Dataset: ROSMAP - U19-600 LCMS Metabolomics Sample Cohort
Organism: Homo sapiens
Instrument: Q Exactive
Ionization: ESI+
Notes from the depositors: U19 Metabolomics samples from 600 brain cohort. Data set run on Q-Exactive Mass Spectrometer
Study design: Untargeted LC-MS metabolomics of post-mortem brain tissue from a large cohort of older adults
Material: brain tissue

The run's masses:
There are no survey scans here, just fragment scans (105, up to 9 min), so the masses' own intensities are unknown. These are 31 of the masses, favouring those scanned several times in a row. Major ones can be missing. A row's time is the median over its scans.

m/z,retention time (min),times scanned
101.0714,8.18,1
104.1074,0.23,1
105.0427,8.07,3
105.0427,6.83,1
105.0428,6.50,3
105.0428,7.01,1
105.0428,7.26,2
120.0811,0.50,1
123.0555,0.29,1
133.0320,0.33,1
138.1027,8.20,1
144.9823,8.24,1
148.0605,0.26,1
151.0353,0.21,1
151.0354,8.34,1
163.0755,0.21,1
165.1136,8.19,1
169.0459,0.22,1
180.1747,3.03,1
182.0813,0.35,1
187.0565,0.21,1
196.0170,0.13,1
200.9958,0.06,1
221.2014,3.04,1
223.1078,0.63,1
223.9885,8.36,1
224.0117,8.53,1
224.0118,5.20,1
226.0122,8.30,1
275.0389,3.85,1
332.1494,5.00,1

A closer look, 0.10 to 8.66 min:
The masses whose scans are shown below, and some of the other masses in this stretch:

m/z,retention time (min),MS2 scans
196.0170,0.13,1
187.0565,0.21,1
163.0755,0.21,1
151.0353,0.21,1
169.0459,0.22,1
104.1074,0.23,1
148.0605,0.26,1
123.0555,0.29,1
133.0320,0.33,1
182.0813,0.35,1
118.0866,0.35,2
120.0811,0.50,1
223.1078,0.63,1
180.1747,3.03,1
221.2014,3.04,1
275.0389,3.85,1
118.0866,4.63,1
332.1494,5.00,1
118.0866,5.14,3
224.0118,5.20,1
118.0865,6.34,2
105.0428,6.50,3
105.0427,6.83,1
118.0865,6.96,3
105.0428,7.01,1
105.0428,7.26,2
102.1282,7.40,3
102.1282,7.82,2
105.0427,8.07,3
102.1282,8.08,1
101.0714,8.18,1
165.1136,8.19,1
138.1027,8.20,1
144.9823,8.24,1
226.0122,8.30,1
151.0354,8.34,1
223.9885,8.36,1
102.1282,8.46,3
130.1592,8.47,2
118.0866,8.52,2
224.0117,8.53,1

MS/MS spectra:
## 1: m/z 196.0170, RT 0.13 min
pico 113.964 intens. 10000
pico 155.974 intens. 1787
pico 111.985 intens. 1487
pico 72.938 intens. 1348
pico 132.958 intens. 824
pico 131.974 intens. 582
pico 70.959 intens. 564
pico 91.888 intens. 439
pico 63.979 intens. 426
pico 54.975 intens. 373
Reads as inorganic or metal-containing ion. Estimated probability 0.80.

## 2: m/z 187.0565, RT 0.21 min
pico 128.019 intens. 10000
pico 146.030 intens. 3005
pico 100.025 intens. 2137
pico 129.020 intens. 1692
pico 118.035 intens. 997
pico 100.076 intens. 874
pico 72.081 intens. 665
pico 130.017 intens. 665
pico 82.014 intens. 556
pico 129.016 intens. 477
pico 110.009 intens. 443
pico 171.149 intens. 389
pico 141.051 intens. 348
Formula: undetermined. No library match.

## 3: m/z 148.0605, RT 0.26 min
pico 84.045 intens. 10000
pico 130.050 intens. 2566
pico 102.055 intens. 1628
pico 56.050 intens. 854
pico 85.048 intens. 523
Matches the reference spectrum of glutamic acid. Formula C5H9NO4, ion [M+H]+, structure NC(CCC(=O)O)C(=O)O. Compound class: Organic acids and derivatives / Carboxylic acids and derivatives.
Peaks: 56.050 = C3H6N+ loss of C2H4O4; 84.045 = C4H6NO+ loss of CH2O2 + H2O; 102.055 = C4H8NO2+ loss of CH2O2; 130.050 = C5H8NO3+ loss of H2O

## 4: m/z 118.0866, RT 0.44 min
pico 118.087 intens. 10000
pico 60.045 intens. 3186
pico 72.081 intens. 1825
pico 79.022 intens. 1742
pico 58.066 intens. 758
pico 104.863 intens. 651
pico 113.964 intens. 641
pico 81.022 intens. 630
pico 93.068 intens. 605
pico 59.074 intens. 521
Composition C5H12NO2+; not identified further. Estimated probability 1.00.
Peaks: 58.066 = C3H8N+ loss of C2H4O2; 60.045 = C2H6NO+ loss of C3H6O; 72.081 = C4H10N+ loss of CH2O2; 118.087 = C5H12NO2+ precursor

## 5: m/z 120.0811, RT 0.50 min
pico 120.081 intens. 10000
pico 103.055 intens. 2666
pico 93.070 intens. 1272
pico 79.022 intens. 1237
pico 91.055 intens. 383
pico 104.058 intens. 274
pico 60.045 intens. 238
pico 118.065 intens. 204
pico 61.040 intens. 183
Composition C8H10N+; not identified further. Estimated probability 1.00.
Peaks: 91.055 = C7H7+ loss of CH3N; 93.070 = C7H9+ loss of HCN; 103.055 = C8H7+ loss of NH3; 120.081 = C8H10N+ precursor

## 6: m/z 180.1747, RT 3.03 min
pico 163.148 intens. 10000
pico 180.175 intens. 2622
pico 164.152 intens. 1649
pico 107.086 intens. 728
Composition C12H22N+; not identified further. Estimated probability 1.00. Class: Organonitrogen compounds.
Peaks: 107.086 = C8H11+ loss of C4H11N; 163.148 = C12H19+ loss of NH3; 180.175 = C12H22N+ precursor

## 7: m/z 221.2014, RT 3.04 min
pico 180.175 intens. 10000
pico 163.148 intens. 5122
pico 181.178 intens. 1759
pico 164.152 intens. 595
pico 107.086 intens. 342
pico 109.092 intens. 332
Tentative composition C14H25N2+. Estimated probability 0.79.
Peaks: 163.148 = C12H19+ loss of C2H6N2; 180.175 = C12H22N+ loss of C2H3N

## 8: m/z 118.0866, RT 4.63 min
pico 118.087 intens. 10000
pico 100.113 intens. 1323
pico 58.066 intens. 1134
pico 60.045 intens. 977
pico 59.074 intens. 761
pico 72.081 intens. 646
Composition C5H12NO2+; not identified further. Estimated probability 1.00.
Peaks: 58.066 = C3H8N+ loss of C2H4O2; 60.045 = C2H6NO+ loss of C3H6O; 72.081 = C4H10N+ loss of CH2O2; 118.087 = C5H12NO2+ precursor

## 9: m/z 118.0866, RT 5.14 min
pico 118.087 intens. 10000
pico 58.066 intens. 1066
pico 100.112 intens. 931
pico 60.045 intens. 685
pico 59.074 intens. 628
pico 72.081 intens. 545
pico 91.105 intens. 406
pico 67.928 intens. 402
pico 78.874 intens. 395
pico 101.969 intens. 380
Composition C5H12NO2+; not identified further. Estimated probability 1.00.
Peaks: 58.066 = C3H8N+ loss of C2H4O2; 60.045 = C2H6NO+ loss of C3H6O; 72.081 = C4H10N+ loss of CH2O2; 118.087 = C5H12NO2+ precursor

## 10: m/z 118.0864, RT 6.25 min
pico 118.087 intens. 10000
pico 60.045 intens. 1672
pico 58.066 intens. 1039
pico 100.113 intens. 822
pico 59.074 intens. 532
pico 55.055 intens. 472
Composition C5H12NO2+; not identified further. Estimated probability 1.00.
Peaks: 55.055 = C4H7+ loss of CH5NO2; 58.066 = C3H8N+ loss of C2H4O2; 60.045 = C2H6NO+ loss of C3H6O; 118.087 = C5H12NO2+ precursor

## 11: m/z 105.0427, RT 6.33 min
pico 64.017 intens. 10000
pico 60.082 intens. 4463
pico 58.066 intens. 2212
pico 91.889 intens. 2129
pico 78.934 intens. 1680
Formula: undetermined. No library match.

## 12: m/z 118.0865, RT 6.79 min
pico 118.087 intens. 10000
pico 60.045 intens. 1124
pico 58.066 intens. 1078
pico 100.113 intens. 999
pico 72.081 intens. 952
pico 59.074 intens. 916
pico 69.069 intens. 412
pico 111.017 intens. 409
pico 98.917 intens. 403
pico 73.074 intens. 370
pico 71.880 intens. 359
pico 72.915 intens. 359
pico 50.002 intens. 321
Composition C5H12NO2+; not identified further. Estimated probability 0.98.
Peaks: 58.066 = C3H8N+ loss of C2H4O2; 60.045 = C2H6NO+ loss of C3H6O; 72.081 = C4H10N+ loss of CH2O2; 118.087 = C5H12NO2+ precursor

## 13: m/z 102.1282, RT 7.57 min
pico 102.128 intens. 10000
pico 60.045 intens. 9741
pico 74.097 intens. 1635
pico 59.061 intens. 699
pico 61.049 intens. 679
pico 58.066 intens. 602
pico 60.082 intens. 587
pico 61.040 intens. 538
Composition C6H16N+; not identified further.

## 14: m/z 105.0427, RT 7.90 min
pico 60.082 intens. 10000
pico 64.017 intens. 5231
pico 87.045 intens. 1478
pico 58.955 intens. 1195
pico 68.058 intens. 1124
Formula: undetermined. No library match.

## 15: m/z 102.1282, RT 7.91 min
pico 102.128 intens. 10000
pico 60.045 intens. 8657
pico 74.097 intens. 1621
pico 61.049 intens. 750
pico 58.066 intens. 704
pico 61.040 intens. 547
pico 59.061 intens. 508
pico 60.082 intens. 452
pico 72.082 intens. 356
Composition C6H16N+; not identified further.

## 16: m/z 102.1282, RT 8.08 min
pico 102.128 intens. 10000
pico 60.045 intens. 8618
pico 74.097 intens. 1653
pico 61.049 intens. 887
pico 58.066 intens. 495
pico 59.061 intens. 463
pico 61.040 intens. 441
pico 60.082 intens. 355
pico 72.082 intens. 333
Composition C6H16N+; not identified further.

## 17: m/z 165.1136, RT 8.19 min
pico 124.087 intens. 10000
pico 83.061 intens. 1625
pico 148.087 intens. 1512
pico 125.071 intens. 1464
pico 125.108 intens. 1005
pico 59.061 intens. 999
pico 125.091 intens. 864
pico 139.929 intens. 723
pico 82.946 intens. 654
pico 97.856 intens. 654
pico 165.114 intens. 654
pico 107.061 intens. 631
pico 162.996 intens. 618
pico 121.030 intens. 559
Composition C8H13N4+; not identified further. This scan alone may not settle the call. Estimated probability 0.98.
Peaks: 59.061 = C2H7N2+; 83.061 = C4H7N2+ loss of C4H6N2; 107.061 = C6H7N2+ loss of C2H6N2; 124.087 = C6H10N3+ loss of C2H3N; 125.108 = C7H13N2+ loss of CN2; 148.087 = C8H10N3+ loss of NH3; 165.114 = C8H13N4+ precursor

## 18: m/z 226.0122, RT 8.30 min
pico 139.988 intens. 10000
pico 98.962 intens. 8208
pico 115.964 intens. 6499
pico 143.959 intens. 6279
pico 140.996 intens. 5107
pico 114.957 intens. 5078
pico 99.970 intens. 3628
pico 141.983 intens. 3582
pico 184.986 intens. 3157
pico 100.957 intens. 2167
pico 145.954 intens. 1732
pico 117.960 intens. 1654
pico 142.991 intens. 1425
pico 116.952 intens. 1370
Reads as inorganic or metal-containing ion. Estimated probability 0.80.

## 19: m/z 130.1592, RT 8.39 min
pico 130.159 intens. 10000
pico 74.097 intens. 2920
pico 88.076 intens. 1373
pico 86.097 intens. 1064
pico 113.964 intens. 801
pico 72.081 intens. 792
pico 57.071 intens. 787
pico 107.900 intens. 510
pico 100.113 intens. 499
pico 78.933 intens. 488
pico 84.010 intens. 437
Composition C8H20N+; not identified further. Estimated probability 0.99. Class: Organonitrogen compounds.
Peaks: 57.071 = C4H9+ loss of C4H11N; 72.081 = C4H10N+ loss of C4H10; 74.097 = C4H12N+ loss of C4H8; 86.097 = C5H12N+ loss of C3H8; 100.113 = C6H14N+ loss of C2H6; 130.159 = C8H20N+ precursor

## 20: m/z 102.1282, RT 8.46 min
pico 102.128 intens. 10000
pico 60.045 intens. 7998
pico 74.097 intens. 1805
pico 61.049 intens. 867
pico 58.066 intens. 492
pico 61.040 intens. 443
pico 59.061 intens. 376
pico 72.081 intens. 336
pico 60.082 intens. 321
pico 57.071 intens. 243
Composition C6H16N+; not identified further.

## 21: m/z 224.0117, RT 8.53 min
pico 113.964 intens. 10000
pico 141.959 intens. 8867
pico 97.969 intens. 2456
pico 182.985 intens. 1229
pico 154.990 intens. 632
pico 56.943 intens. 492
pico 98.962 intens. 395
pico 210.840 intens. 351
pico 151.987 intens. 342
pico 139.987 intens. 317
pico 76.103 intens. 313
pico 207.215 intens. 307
Reads as inorganic or metal-containing ion. Estimated probability 0.80.

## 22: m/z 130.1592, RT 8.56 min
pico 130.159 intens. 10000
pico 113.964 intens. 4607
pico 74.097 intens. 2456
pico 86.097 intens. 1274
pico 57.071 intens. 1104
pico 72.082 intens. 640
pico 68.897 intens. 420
Composition C8H20N+; not identified further. Estimated probability 1.00.
Peaks: 57.071 = C4H9+ loss of C4H11N; 72.082 = C4H10N+ loss of C4H10; 74.097 = C4H12N+ loss of C4H8; 86.097 = C5H12N+ loss of C3H8; 130.159 = C8H20N+ precursor

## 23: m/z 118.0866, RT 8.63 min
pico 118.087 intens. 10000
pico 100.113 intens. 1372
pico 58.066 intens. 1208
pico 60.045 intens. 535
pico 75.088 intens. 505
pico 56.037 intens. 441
Tentative composition C5H12NO2+.

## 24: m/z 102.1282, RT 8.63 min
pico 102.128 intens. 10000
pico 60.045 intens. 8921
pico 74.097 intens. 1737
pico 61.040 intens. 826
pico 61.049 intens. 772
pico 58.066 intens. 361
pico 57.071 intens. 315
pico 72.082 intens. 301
Composition C6H16N+; not identified further.

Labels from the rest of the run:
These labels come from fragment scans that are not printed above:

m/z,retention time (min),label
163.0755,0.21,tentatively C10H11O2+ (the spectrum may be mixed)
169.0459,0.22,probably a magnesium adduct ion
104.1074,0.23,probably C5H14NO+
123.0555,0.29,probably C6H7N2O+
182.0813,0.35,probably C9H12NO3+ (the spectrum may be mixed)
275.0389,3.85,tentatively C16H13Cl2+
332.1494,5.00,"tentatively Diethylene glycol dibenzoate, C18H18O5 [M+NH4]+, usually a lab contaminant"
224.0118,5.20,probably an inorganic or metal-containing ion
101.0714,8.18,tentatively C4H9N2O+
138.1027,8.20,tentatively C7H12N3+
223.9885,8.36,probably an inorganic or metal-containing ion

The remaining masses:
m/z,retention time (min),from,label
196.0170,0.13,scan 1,probably an inorganic or metal-containing ion
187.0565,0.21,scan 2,unknown
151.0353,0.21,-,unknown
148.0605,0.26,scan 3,"putatively glutamic acid, C5H9NO4 [M+H]+"
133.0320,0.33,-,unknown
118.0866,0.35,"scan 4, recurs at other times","C5H12NO2+ (perhaps background, or a peak's tail)"
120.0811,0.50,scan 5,C8H10N+
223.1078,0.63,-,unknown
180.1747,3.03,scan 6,C12H22N+
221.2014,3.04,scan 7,tentatively C14H25N2+
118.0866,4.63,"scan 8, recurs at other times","C5H12NO2+ (perhaps background, or a peak's tail)"
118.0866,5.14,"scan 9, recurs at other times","C5H12NO2+ (perhaps background, or a peak's tail)"
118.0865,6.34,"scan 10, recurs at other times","C5H12NO2+ (perhaps background, or a peak's tail)"
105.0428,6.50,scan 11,unknown
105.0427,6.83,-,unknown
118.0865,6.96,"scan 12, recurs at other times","C5H12NO2+ (perhaps background, or a peak's tail)"
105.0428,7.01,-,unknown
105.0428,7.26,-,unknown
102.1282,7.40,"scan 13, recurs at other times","probably C6H16N+ (perhaps background, or a peak's tail)"
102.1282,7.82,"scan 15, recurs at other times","probably C6H16N+ (perhaps background, or a peak's tail)"
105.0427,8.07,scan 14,unknown
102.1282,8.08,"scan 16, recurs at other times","probably C6H16N+ (perhaps background, or a peak's tail)"
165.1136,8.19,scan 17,probably C8H13N4+
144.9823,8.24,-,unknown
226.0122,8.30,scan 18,probably an inorganic or metal-containing ion
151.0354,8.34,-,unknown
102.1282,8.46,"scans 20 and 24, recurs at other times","probably C6H16N+ (perhaps background, or a peak's tail)"
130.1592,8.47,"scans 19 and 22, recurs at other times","C8H20N+ (perhaps background, or a peak's tail)"
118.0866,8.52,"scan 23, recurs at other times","tentatively C5H12NO2+ (perhaps background, or a peak's tail)"
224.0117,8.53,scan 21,probably an inorganic or metal-containing ion